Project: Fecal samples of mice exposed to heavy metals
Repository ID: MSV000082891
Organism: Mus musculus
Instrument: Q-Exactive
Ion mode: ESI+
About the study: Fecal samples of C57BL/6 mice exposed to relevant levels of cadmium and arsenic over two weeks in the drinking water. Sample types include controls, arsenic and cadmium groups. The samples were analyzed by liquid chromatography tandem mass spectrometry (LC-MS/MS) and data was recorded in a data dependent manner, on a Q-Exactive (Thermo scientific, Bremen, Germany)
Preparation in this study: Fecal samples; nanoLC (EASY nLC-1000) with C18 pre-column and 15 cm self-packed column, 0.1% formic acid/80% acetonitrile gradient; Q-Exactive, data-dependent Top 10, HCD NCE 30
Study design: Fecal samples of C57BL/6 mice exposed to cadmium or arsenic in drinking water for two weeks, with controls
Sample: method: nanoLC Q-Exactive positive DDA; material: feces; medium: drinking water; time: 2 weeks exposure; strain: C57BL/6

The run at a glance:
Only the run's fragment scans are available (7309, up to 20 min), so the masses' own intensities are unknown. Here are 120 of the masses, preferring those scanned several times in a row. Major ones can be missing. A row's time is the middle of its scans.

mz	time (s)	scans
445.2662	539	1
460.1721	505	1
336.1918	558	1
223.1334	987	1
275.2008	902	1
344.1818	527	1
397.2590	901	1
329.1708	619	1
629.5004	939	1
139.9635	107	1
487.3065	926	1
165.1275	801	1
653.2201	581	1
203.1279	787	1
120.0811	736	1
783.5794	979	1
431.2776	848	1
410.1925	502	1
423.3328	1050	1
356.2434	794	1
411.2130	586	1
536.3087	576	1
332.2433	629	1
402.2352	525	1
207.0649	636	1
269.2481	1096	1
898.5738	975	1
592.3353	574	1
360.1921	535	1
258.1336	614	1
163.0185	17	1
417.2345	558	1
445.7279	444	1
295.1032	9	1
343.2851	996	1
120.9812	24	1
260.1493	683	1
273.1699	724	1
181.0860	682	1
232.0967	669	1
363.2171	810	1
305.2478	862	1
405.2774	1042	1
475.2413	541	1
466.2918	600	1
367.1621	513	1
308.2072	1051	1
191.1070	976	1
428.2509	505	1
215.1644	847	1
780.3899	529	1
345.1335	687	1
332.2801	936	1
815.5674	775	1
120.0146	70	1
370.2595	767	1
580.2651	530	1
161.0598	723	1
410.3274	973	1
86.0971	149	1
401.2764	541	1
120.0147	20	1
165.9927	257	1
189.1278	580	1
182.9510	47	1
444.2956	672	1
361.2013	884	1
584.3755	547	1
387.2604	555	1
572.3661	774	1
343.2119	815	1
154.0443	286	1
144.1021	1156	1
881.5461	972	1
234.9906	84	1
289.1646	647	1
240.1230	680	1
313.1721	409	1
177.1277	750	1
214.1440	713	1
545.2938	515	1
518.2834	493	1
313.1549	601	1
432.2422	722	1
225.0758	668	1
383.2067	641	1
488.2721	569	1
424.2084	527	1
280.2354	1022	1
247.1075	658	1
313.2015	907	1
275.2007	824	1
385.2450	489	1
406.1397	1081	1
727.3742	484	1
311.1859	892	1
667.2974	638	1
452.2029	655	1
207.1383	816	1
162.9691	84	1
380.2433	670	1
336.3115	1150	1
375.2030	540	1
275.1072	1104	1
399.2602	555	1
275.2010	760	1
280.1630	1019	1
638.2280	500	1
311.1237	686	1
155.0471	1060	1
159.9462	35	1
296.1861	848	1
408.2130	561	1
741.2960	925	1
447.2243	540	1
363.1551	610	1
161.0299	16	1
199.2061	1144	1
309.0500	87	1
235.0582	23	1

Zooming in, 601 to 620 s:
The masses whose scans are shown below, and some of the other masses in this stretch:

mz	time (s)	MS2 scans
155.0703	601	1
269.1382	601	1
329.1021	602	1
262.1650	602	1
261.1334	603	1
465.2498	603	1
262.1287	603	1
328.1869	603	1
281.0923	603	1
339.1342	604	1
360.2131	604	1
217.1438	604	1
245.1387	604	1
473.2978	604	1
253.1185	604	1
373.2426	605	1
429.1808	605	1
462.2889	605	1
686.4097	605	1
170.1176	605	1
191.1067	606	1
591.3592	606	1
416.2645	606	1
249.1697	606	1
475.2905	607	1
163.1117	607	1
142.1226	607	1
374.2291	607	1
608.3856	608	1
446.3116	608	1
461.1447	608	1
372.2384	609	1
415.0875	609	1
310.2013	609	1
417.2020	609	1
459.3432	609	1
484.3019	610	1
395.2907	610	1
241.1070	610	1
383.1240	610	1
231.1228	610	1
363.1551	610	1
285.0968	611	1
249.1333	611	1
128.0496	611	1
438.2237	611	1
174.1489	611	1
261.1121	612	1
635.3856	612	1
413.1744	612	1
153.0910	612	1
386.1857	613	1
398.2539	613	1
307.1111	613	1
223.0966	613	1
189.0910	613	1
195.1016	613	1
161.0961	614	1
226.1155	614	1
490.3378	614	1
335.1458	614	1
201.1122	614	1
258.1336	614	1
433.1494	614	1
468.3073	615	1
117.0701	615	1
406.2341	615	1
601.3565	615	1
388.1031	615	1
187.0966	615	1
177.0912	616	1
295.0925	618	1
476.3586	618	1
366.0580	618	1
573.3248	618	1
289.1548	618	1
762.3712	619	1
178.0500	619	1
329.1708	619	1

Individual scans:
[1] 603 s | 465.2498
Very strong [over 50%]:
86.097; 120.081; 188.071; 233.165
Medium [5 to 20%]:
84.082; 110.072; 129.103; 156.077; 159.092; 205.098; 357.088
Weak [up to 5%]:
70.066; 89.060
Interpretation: C26H33N4O4+; most likely C26H32N4O4 as [M+H]+. No structure assigned. Estimated probability 0.98.
Assigned peaks: 70.066: C4H8N+; 84.082: C5H10N+; 86.097: C5H12N+; 110.072: C5H8N3+; 120.081: C8H10N+; 129.103: C6H13N2O+; 156.077: C6H10N3O2+; 159.092: C10H11N2+; 188.071: C11H10NO2+; 205.098: C11H13N2O2+; 233.165: C14H21N2O+

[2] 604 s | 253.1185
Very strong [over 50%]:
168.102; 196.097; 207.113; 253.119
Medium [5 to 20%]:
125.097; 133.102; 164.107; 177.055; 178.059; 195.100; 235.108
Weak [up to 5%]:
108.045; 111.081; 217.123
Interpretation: C12H17N2O4+; most likely C12H16N2O4 as [M+H]+. No structure assigned. Estimated probability 0.96. Class: Carboxylic acids and derivatives.
Candidates for C12H16N2O4 [M+H]+, with the chance of each: CCCCc1cnc(C(=O)NCC(=O)O)c(O)c1 (in silico), p=11%; CC(O)CCc1ccc(C(=O)NCC(=O)O)nc1 (in silico), p=3%; none of these, p=86%
Assigned peaks: 108.045: C6H6NO+ loss of C6H11NO3; 111.081: C7H11O+ loss of C5H6N2O3; 125.097: C8H13O+ loss of C4H4N2O3; 133.102: C10H13+ loss of C2H4N2O4; 164.107: C10H14NO+ loss of C2H3NO3; 168.102: C9H14NO2+ loss of C3H3NO2; 177.055: C10H9O3+ loss of C2H8N2O; 196.097: C10H14NO3+ loss of C2H3NO; 207.113: C11H15N2O2+ loss of CH2O2; 235.108: C12H15N2O3+ loss of H2O; 253.119: precursor

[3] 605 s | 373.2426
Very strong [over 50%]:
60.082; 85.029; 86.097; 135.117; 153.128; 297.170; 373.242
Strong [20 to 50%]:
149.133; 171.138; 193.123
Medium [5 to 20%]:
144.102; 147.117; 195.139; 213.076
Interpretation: Low-mass fragments fit 149.133 C11H17+, 147.117 C11H15+, 135.117 C10H15+, 86.097 C5H12N+, 85.029 C4H5O2+, 60.082 C3H10N+. Commonly read as 86.097 (leucine or isoleucine immonium), 85.029 (the acylcarnitine marker), though other structures fit.

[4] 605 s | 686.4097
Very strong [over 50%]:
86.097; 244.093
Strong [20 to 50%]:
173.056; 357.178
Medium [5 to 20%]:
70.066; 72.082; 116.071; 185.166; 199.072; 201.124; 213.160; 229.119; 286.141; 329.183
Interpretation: C31H56N7O10+; most likely C31H55N7O10 as [M+H]+. No structure assigned. Estimated probability 0.97.
Assigned peaks: 70.066: C4H8N+; 72.082: C4H10N+; 86.097: C5H12N+; 116.071: C5H10NO2+; 173.056: C6H9N2O4+; 185.166: C10H21N2O+; 199.072: C8H11N2O4+; 201.124: C9H17N2O3+; 213.160: C11H21N2O2+; 229.119: C10H17N2O4+; 244.093: C9H14N3O5+; 286.141: C12H20N3O5+

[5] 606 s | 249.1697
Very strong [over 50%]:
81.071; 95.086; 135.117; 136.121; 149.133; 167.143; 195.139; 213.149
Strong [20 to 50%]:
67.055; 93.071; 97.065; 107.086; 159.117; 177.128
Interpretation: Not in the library, but it fragments like Dodecanedioic acid (O=C(O)CCCCCCCCCCC(=O)O) offset by +18.0106 = +H2O. Ion formula C12H25O5+. The formula is firmer than the structure.
Assigned peaks: 67.055: C5H7+; 81.071: C6H9+; 93.071: C7H9+; 95.086: C7H11+; 97.065: C6H9O+; 107.086: C8H11+; 135.117: C10H15+; 149.133: C11H17+; 159.117: C12H15+; 167.143: C11H19O+; 177.128: C12H17O+; 195.139: C12H19O2+ loss of 3 H2O; 213.149: C12H21O3+ loss of 2 H2O

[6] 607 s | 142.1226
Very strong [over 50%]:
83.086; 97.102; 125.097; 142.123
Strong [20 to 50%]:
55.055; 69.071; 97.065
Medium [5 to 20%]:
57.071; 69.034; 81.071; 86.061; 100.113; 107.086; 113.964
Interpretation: Tentative composition C8H16NO+. Estimated probability 0.81.
Assigned peaks: 55.055: C4H7+ loss of C4H9NO; 57.071: C4H9+ loss of C4H7NO; 69.034: C4H5O+ loss of C4H11N; 69.071: C5H9+ loss of C3H7NO; 81.071: C6H9+ loss of C2H7NO; 83.086: C6H11+ loss of C2H5NO; 86.061: C4H8NO+ loss of C4H8; 97.065: C6H9O+ loss of C2H7N; 97.102: C7H13+ loss of CH3NO; 100.113: C6H14N+ loss of C2H2O; 107.086: C8H11+ loss of H2O + NH3; 125.097: C8H13O+ loss of NH3; 142.123: precursor

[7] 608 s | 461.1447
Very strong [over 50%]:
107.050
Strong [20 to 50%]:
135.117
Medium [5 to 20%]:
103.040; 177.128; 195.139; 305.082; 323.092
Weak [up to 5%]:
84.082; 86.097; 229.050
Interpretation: Tentative composition C16H25N6O8S+. Another ion of the same compound would help confirm this. Estimated probability 0.50.
Assigned peaks: 84.082: C5H10N+; 86.097: C5H12N+; 103.040: C4H7O3+; 107.050: C7H7O+; 135.117: C10H15+; 177.128: C12H17O+; 305.082: C11H17N2O6S+ loss of C5H8N4O2

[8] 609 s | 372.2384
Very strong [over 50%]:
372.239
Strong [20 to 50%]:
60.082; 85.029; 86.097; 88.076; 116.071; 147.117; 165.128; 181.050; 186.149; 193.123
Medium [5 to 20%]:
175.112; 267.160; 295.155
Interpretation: acylcarnitine; CAR 12:2;O2; C19H33NO6; [M+H]+.
Assigned peaks: 60.082: C3H10N+; 85.029: C4H5O2+; 86.097: C5H12N+; 88.076: C4H10NO+; 116.071: C5H10NO2+; 147.117: C11H15+; 165.128: C11H17O+; 175.112: C12H15O+; 181.050: C9H9O4+; 186.149: C10H20NO2+ loss of C9H14O4; 193.123: C12H17O2+ loss of C7H17NO4; 267.160: C15H23O4+ loss of C4H11NO2; 295.155: C16H23O5+; 372.239: precursor

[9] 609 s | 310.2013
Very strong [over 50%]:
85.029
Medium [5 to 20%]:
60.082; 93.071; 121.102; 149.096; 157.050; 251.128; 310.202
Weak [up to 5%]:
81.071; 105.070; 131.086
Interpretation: Lipid: CAR 10:3 (C17H27NO4, [M+H]+). Double-bond position and branching are not determined.
Assigned peaks: 60.082: C3H10N+; 81.071: C6H9+; 85.029: C4H5O2+; 93.071: C7H9+; 105.070: C8H9+; 121.102: C9H13+ loss of C8H15NO4; 131.086: C10H11+ loss of C7H17NO4; 149.096: C10H13O+ loss of C7H15NO3; 157.050: C7H9O4+ loss of C10H19N; 251.128: C14H19O4+ loss of C3H9N; 310.202: precursor

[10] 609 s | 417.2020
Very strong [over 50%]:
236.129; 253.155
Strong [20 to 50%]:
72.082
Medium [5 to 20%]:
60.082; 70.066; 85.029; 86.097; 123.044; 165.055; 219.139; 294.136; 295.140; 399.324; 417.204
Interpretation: C22H29N2O6+; most likely C22H28N2O6 as [M+H]+. No structure assigned. Estimated probability 0.75.
Candidates for C22H28N2O6 [M+H]+, with the chance of each: COc1cc(CC(=O)NCCCCNC(=O)Cc2ccc(O)c(OC)c2)ccc1O, p=15%; O=C(CCc1ccc(O)cc1O)NCCCCNC(=O)CCc1ccc(O)cc1O, p=5%; none of these, p=80%
Assigned peaks: 60.082: C3H10N+; 70.066: C4H8N+; 72.082: C4H10N+; 85.029: C4H5O2+; 86.097: C5H12N+; 123.044: C7H7O2+; 165.055: C9H9O3+; 219.139: C14H19O2+ loss of C8H10N2O4; 236.129: C13H18NO3+ loss of C9H11NO3; 253.155: C13H21N2O3+ loss of C9H8O3; 294.136: C15H20NO5+ loss of C7H9NO; 417.204: precursor

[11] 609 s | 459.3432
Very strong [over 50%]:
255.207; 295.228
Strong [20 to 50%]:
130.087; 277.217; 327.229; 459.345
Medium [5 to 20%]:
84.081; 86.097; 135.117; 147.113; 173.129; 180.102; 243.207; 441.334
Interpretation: C24H47N2O6+; most likely C24H46N2O6 as [M+H]+. No structure assigned. Estimated probability 0.74.
Assigned peaks: 84.081: C5H10N+; 86.097: C5H12N+; 130.087: C6H12NO2+; 135.117: C10H15+; 147.113: C6H15N2O2+; 173.129: C8H17N2O2+; 180.102: C10H14NO2+; 243.207: C13H27N2O2+; 255.207: C14H27N2O2+; 295.228: C18H31O3+ loss of C6H16N2O3; 327.229: C17H31N2O4+ loss of C7H16O2; 441.334: C24H45N2O5+ loss of H2O; 459.345: precursor

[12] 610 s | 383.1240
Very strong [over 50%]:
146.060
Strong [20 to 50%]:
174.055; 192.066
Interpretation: Composition C20H19N2O6+; not identified further. Estimated probability 0.94. Class: Indoles and derivatives.
Assigned peaks: 146.060: C9H8NO+; 174.055: C10H8NO2+; 192.066: C10H10NO3+ loss of C10H9NO3

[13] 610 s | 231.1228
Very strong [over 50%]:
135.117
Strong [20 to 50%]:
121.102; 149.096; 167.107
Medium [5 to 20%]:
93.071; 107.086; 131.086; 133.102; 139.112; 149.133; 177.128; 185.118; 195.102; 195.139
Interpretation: C11H19O5+; most likely C11H18O5 as [M+H]+. No structure assigned. Estimated probability 0.72.
Assigned peaks: 93.071: C7H9+ loss of C4H10O5; 107.086: C8H11+ loss of C3H8O5; 121.102: C9H13+ loss of C2H6O5; 131.086: C10H11+; 133.102: C10H13+; 135.117: C10H15+ loss of CH4O5; 139.112: C9H15O+ loss of C2H4O4; 149.096: C10H13O+; 167.107: C10H15O2+ loss of CH2O2 + H2O; 185.118: C10H17O3+ loss of CH2O2; 195.102: C11H15O3+ loss of 2 H2O

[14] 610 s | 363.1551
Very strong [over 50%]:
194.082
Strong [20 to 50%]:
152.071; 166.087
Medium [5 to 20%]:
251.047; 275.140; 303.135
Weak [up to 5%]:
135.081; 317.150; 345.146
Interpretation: Tentative composition C18H23N2O6+. Estimated probability 0.50.
Assigned peaks: 135.081: C9H11O+; 152.071: C8H10NO2+; 166.087: C9H12NO2+ loss of C9H11NO4; 194.082: C10H12NO3+ loss of C8H11NO3; 275.140: C15H19N2O3+ loss of C3H4O3; 303.135: C16H19N2O4+ loss of C2H4O2; 317.150: C17H21N2O4+ loss of CH2O2; 345.146: C18H21N2O5+ loss of H2O

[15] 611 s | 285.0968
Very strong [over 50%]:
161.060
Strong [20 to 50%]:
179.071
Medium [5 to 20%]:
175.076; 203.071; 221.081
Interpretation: Composition C13H17O7+; not identified further. Estimated probability 0.96.
Assigned peaks: 161.060: C10H9O2+ loss of C3H8O5; 175.076: C11H11O2+ loss of C2H6O5; 179.071: C10H11O3+ loss of C3H6O4; 203.071: C12H11O3+; 221.081: C12H13O4+ loss of CH2O2 + H2O

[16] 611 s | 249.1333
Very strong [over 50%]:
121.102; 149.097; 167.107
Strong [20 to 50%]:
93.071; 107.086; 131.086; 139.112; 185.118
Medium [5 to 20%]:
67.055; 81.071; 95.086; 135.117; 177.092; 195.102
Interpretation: C11H21O6+; most likely C11H20O6 as [M+H]+. No structure assigned. Estimated probability 0.81.
Candidates for C11H20O6 [M+H]+, with the chance of each: 2,3-dihydroxyundecanedioic acid, O=C(O)CCCCCCCC(O)C(O)C(=O)O, p=42%; none of these, p=58%
Assigned peaks: 67.055: C5H7+ loss of C6H14O6; 81.071: C6H9+ loss of C5H12O6; 93.071: C7H9+; 95.086: C7H11+ loss of C4H10O6; 107.086: C8H11+; 121.102: C9H13+; 131.086: C10H11+; 135.117: C10H15+; 139.112: C9H15O+ loss of C2H6O5; 149.097: C10H13O+; 167.107: C10H15O2+; 177.092: C11H13O2+; 185.118: C10H17O3+ loss of CH2O2 + H2O; 195.102: C11H15O3+ loss of 3 H2O

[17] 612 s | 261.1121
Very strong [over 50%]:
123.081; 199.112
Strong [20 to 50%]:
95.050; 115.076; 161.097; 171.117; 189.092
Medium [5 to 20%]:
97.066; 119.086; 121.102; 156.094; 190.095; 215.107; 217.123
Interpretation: Formula only (level 4): ion C15H17O4+; adduct uncertain.
Assigned peaks: 95.050: C6H7O+ loss of C9H10O3; 97.066: C6H9O+ loss of C9H8O3; 115.076: C6H11O2+ loss of C9H6O2; 119.086: C9H11+ loss of C6H6O4; 121.102: C9H13+ loss of C6H4O4; 123.081: C8H11O+ loss of C7H6O3; 156.094: C12H12+•; 161.097: C11H13O+ loss of C4H4O3; 171.117: C13H15+ loss of C2H2O4; 189.092: C12H13O2+ loss of C3H4O2; 199.112: C14H15O+ loss of CH2O3; 215.107: C14H15O2+ loss of CH2O2; 217.123: C14H17O2+ loss of CO2

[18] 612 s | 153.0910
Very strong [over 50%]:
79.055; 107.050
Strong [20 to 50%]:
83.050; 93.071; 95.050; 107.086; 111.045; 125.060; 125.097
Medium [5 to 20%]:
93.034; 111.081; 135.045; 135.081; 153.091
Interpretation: Composition C9H13O2+; not identified further. Estimated probability 1.00.
Assigned peaks: 79.055: C6H7+ loss of C3H6O2; 83.050: C5H7O+ loss of C4H6O; 93.034: C6H5O+ loss of C3H8O; 93.071: C7H9+ loss of C2H4O2; 95.050: C6H7O+ loss of C3H6O; 107.050: C7H7O+ loss of C2H6O; 107.086: C8H11+ loss of CH2O2; 111.045: C6H7O2+ loss of C3H6; 111.081: C7H11O+ loss of C2H2O; 125.060: C7H9O2+ loss of C2H4; 125.097: C8H13O+ loss of CO; 135.081: C9H11O+ loss of H2O; 153.091: precursor

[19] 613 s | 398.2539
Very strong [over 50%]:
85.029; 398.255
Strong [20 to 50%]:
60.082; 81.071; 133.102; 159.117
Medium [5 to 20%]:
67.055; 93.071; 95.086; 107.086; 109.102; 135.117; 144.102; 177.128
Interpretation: [M+H]+ of CAR 14:3;O2, C21H35NO6 (rule-based lipid annotation). The places of the oxygens and of any double bond are not determined.
Assigned peaks: 60.082: C3H10N+; 67.055: C5H7+; 81.071: C6H9+; 85.029: C4H5O2+; 93.071: C7H9+; 95.086: C7H11+; 107.086: C8H11+; 109.102: C8H13+; 133.102: C10H13+; 135.117: C10H15+; 144.102: C7H14NO2+; 159.117: C12H15+; 177.128: C12H17O+; 398.255: precursor

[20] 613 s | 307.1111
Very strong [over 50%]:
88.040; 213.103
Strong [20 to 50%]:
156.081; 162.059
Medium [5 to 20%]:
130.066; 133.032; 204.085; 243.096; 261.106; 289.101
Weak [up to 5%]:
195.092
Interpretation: Tentative composition C15H19N2O3S+. Estimated probability 0.56.
Assigned peaks: 88.040: C3H6NO2+; 130.066: C9H8N+ loss of C6H11NO3S; 133.032: C5H9O2S+ loss of C10H10N2O; 156.081: C11H10N+ loss of C4H9NO3S; 162.059: C6H12NO2S+ loss of C9H7NO; 195.092: C13H11N2+; 204.085: C12H14NS+ loss of C3H5NO3; 213.103: C13H13N2O+ loss of C2H6O2S; 243.096: C14H15N2S+ loss of CH2O2 + H2O; 261.106: C14H17N2OS+ loss of CH2O2; 289.101: C15H17N2O2S+ loss of H2O

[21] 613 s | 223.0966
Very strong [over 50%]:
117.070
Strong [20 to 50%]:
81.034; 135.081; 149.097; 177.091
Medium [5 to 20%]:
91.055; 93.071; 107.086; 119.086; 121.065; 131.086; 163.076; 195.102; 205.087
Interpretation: Composition C12H15O4+; not identified further. Estimated probability 1.00.
Assigned peaks: 81.034: C5H5O+ loss of C7H10O3; 91.055: C7H7+ loss of C5H8O4; 93.071: C7H9+ loss of C5H6O4; 107.086: C8H11+ loss of C4H4O4; 117.070: C9H9+ loss of C3H6O4; 119.086: C9H11+ loss of C3H4O4; 121.065: C8H9O+ loss of C4H6O3; 131.086: C10H11+ loss of C2H4O4; 135.081: C9H11O+ loss of C3H4O3; 149.097: C10H13O+ loss of C2H2O3; 163.076: C10H11O2+ loss of C2H4O2; 177.091: C11H13O2+ loss of CH2O2; 195.102: C11H15O3+ loss of CO; 205.087: C12H13O3+ loss of H2O

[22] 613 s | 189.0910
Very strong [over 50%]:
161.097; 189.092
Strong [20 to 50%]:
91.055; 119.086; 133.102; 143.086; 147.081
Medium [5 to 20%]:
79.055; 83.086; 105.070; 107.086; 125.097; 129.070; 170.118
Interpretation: Composition C12H13O2+; not identified further. Estimated probability 1.00.
Assigned peaks: 79.055: C6H7+ loss of C6H6O2; 91.055: C7H7+ loss of C5H6O2; 105.070: C8H9+ loss of C4H4O2; 107.086: C8H11+ loss of C4H2O2; 119.086: C9H11+ loss of C3H2O2; 129.070: C10H9+ loss of C2H4O2; 133.102: C10H13+ loss of C2O2; 143.086: C11H11+ loss of CH2O2; 147.081: C10H11O+ loss of C2H2O; 161.097: C11H13O+ loss of CO; 189.092: precursor

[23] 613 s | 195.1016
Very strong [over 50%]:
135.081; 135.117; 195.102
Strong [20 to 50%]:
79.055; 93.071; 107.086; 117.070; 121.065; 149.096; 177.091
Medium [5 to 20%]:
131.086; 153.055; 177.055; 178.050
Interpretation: Appears at about the same time as scan 13, and the two masses fit one molecule, C11H18O5, as [M+H]+ there and [M+H-2H2O]+ here. The ion is then C11H15O3+.
Assigned peaks: 79.055: C6H7+ loss of C5H8O3; 93.071: C7H9+ loss of C4H6O3; 107.086: C8H11+ loss of C3H4O3; 117.070: C9H9+ loss of C2H6O3; 121.065: C8H9O+ loss of C3H6O2; 131.086: C10H11+ loss of CH2O2 + H2O; 135.081: C9H11O+ loss of C2H4O2; 149.096: C10H13O+ loss of CH2O2; 153.055: C8H9O3+ loss of C3H6; 177.091: C11H13O2+ loss of H2O; 195.102: precursor

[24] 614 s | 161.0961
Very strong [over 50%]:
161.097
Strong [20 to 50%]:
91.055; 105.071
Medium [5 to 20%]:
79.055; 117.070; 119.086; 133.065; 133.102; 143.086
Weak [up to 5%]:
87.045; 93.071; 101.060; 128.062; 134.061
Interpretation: Composition C11H13O+; not identified further. Estimated probability 1.00.
Assigned peaks: 79.055: C6H7+ loss of C5H6O; 91.055: C7H7+ loss of C4H6O; 93.071: C7H9+ loss of C4H4O; 105.071: C8H9+ loss of C3H4O; 117.070: C9H9+ loss of C2H4O; 119.086: C9H11+ loss of C2H2O; 128.062: C10H8+•; 133.065: C9H9O+ loss of C2H4; 133.102: C10H13+ loss of CO; 143.086: C11H11+ loss of H2O; 161.097: precursor

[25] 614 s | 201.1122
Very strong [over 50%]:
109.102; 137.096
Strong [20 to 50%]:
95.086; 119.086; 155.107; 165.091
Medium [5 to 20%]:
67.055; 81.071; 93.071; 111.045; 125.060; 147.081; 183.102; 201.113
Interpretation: Level 3: related to the [M+H]+ ion of Azelaic acid, O=C(O)CCCCCCCC(=O)O, with +C (+12.0000 Da). Likely C10H16O4, observed as [M+H]+. The link is tentative.
Assigned peaks: 67.055: C5H7+ loss of C5H10O4; 81.071: C6H9+ loss of C4H8O4; 93.071: C7H9+ loss of C3H8O4; 95.086: C7H11+ loss of C3H6O4; 109.102: C8H13+ loss of C2H4O4; 119.086: C9H11+; 137.096: C9H13O+ loss of CH2O2 + H2O; 147.081: C10H11O+ loss of 3 H2O; 155.107: C9H15O2+ loss of CH2O2; 165.091: C10H13O2+ loss of 2 H2O; 183.102: C10H15O3+ loss of H2O; 201.113: precursor

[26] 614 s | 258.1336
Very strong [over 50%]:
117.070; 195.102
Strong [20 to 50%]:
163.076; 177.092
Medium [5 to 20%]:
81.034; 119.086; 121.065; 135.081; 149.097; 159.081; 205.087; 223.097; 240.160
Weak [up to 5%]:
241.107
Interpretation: Composition C12H20NO5+; not identified further. Estimated probability 1.00.
Assigned peaks: 81.034: C5H5O+ loss of C7H15NO4; 117.070: C9H9+; 119.086: C9H11+ loss of C3H9NO5; 121.065: C8H9O+ loss of C4H11NO4; 135.081: C9H11O+ loss of C3H9NO4; 149.097: C10H13O+ loss of C2H7NO4; 159.081: C11H11O+; 163.076: C10H11O2+; 177.092: C11H13O2+; 195.102: C11H15O3+ loss of CH5NO2; 205.087: C12H13O3+ loss of 2 H2O + NH3; 223.097: C12H15O4+ loss of H2O + NH3; 241.107: C12H17O5+ loss of NH3

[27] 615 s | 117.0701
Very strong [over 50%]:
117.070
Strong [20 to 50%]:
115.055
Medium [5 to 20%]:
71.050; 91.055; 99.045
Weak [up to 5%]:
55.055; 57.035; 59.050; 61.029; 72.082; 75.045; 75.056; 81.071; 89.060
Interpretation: Composition C9H9+; not identified further.

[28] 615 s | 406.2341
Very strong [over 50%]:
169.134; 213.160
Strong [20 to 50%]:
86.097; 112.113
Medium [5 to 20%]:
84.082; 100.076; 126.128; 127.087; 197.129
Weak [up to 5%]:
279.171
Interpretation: C21H32N3O5+; most likely C21H31N3O5 as [M+H]+. No structure assigned. Estimated probability 0.96.
Assigned peaks: 84.082: C5H10N+; 86.097: C5H12N+; 100.076: C5H10NO+; 112.113: C7H14N+; 126.128: C8H16N+; 127.087: C6H11N2O+; 169.134: C9H17N2O+; 197.129: C10H17N2O2+; 213.160: C11H21N2O2+ loss of C10H11NO3; 279.171: C15H23N2O3+ loss of C6H9NO2

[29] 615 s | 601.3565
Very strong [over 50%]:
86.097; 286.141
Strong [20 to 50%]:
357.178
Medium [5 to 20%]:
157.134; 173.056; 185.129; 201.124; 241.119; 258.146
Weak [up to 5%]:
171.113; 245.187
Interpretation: C27H49N6O9+; most likely C27H48N6O9 as [M+H]+. No structure assigned. Estimated probability 1.00.
Assigned peaks: 86.097: C5H12N+; 157.134: C8H17N2O+; 171.113: C8H15N2O2+; 173.056: C6H9N2O4+; 185.129: C9H17N2O2+; 201.124: C9H17N2O3+; 241.119: C11H17N2O4+; 245.187: C12H25N2O3+; 258.146: C11H20N3O4+; 286.141: C12H20N3O5+; 357.178: C15H25N4O6+

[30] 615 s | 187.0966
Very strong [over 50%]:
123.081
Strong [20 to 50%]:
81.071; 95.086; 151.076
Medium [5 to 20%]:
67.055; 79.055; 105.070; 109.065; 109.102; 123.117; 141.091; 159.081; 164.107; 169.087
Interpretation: C9H15O4+; most likely C9H14O4 as [M+H]+. No structure assigned. Estimated probability 0.87.
Assigned peaks: 67.055: C5H7+ loss of C4H8O4; 79.055: C6H7+ loss of C3H8O4; 81.071: C6H9+ loss of C3H6O4; 95.086: C7H11+ loss of C2H4O4; 105.070: C8H9+; 109.065: C7H9O+ loss of C2H6O3; 109.102: C8H13+ loss of CH2O4; 123.081: C8H11O+ loss of CH2O2 + H2O; 141.091: C8H13O2+ loss of CH2O2; 151.076: C9H11O2+ loss of 2 H2O; 169.087: C9H13O3+ loss of H2O

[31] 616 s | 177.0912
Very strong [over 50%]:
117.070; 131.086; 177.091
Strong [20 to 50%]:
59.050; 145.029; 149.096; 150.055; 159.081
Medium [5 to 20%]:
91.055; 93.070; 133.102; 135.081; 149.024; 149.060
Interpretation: Composition C11H13O2+; not identified further. Estimated probability 1.00.
Assigned peaks: 59.050: C3H7O+ loss of C8H6O; 91.055: C7H7+ loss of C4H6O2; 93.070: C7H9+ loss of C4H4O2; 117.070: C9H9+ loss of C2H4O2; 131.086: C10H11+ loss of CH2O2; 133.102: C10H13+ loss of CO2; 135.081: C9H11O+ loss of C2H2O; 149.060: C9H9O2+ loss of C2H4; 149.096: C10H13O+ loss of CO; 159.081: C11H11O+ loss of H2O; 177.091: precursor

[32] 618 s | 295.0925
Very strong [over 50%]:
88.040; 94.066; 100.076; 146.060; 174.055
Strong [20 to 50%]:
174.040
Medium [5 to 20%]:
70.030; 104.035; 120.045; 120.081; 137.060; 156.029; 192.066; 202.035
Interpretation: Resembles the [M+H]+ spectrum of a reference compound (CC(=O)NC(CC(=O)c1ccccc1N)C(=O)O, m/z 251.1026); the precursor differs by +CO2. That gives C13H14N2O6 ([M+H]+). Probably a carboxyl group added; the site is not known. Treat the relationship as a lead only.
Assigned peaks: 70.030: C3H4NO+; 88.040: C3H6NO2+; 94.066: C6H8N+; 104.035: C3H6NO3+ loss of C10H9NO3; 120.045: C7H6NO+ loss of C6H9NO5; 137.060: C8H9O2+ loss of C5H6N2O4; 146.060: C9H8NO+ loss of C4H7NO5; 174.040: C6H8NO5+ loss of C7H7NO; 174.055: C10H8NO2+ loss of C3H7NO4; 192.066: C10H10NO3+ loss of C3H5NO3; 202.035: C7H8NO6+ loss of C6H7N

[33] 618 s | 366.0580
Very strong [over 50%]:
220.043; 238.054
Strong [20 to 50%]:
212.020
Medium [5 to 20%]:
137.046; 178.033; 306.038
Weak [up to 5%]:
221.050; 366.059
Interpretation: Tentative formulas, best first: C15H16N3O4S2+ 0.75. If right, neutral C15H15N3O4S2, [M+H]+. Under C15H16N3O4S2+: peaks explained: 306.038 C13H12N3O2S2+, 238.054 C11H12NO3S+, 220.043 C11H10NO2S+, 212.020 C9H10NOS2+, 178.033 C9H8NOS+.

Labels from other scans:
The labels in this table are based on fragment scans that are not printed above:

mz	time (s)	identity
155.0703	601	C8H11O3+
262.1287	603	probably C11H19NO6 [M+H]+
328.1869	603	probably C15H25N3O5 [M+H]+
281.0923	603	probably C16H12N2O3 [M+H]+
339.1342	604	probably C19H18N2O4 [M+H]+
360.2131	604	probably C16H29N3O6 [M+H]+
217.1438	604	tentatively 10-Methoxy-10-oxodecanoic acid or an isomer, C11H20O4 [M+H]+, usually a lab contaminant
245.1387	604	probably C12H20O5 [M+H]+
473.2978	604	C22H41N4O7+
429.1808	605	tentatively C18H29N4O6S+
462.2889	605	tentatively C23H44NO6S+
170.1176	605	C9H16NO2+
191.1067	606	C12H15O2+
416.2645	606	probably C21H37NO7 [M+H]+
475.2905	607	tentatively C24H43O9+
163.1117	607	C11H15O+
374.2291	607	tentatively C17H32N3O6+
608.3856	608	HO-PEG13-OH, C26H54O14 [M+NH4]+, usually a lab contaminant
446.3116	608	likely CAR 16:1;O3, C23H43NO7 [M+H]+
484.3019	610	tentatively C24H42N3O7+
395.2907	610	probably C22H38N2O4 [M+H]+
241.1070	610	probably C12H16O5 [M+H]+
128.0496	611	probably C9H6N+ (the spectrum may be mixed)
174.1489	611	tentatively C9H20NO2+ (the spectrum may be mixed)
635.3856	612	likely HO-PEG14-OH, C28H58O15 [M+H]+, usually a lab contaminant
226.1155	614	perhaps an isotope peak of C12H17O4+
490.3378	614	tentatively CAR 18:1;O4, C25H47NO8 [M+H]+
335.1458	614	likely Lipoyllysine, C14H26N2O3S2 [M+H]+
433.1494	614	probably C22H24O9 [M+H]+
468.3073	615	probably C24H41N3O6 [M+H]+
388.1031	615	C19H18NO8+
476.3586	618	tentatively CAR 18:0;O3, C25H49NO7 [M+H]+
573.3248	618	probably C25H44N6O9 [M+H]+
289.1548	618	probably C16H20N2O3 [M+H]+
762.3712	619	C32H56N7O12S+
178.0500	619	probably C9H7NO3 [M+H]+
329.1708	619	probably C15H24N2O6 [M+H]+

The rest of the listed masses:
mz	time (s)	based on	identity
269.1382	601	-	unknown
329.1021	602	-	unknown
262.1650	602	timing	probably [M+NH4]+ of the molecule that gives 245.1387 (C12H20O5)
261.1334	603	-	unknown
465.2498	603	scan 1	probably C26H32N4O4 [M+H]+
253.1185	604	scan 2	probably C12H16N2O4 [M+H]+
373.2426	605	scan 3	unknown
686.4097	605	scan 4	probably C31H55N7O10 [M+H]+
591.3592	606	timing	probably [M+H]+ of the molecule that gives 608.3856 (HO-PEG13-OH), usually a lab contaminant
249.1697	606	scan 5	C12H25O5+
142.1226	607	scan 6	tentatively C8H16NO+
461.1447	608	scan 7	tentatively C16H25N6O8S+
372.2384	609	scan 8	CAR 12:2;O2, C19H33NO6 [M+H]+
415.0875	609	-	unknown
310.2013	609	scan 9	CAR 10:3, C17H27NO4 [M+H]+
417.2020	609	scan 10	probably C22H28N2O6 [M+H]+
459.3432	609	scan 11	probably C24H46N2O6 [M+H]+
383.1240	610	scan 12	C20H19N2O6+
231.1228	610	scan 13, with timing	probably [M+H-H2O]+ of the molecule that gives 249.1333 (C11H20O6)
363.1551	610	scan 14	tentatively C18H23N2O6+
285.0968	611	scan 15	C13H17O7+
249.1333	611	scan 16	probably C11H20O6 [M+H]+
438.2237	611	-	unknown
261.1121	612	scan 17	C15H17O4+
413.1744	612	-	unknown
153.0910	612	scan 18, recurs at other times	C9H13O2+ (perhaps background, or a peak's tail)
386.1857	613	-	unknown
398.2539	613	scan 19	CAR 14:3;O2, C21H35NO6 [M+H]+
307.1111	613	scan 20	tentatively C15H19N2O3S+
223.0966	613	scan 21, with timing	probably [M+H-H2O]+ of the molecule that gives 241.1070 (C12H16O5)
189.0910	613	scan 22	C12H13O2+
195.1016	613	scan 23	C11H15O3+
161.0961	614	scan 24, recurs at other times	C11H13O+ (perhaps background, or a peak's tail)
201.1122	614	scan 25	probably C10H16O4 [M+H]+
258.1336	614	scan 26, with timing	probably [M+NH4]+ of the molecule that gives 241.1070 (C12H16O5)
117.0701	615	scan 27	probably C9H9+
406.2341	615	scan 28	probably C21H31N3O5 [M+H]+
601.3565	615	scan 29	probably C27H48N6O9 [M+H]+
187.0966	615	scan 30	probably C9H14O4 [M+H]+
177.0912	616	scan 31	C11H13O2+
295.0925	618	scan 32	probably C13H14N2O6 [M+H]+
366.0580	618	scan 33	unknown

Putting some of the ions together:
- At 604 s, 2 masses probably come from one molecule, C12H20O5: 245.1387 [M+H]+ and 262.1650 [M+NH4]+.
- At 608 s, 2 masses probably come from one molecule, HO-PEG13-OH (C26H54O14), usually a lab contaminant: 608.3856 [M+NH4]+ and 591.3592 [M+H]+.
- At 610 s, 3 masses probably come from one molecule, C12H16O5: 241.1070 [M+H]+, 258.1336 [M+NH4]+ and 223.0966 [M+H-H2O]+.
- At 611 s, 2 masses probably come from one molecule, C11H20O6: 249.1333 [M+H]+ and 231.1228 [M+H-H2O]+.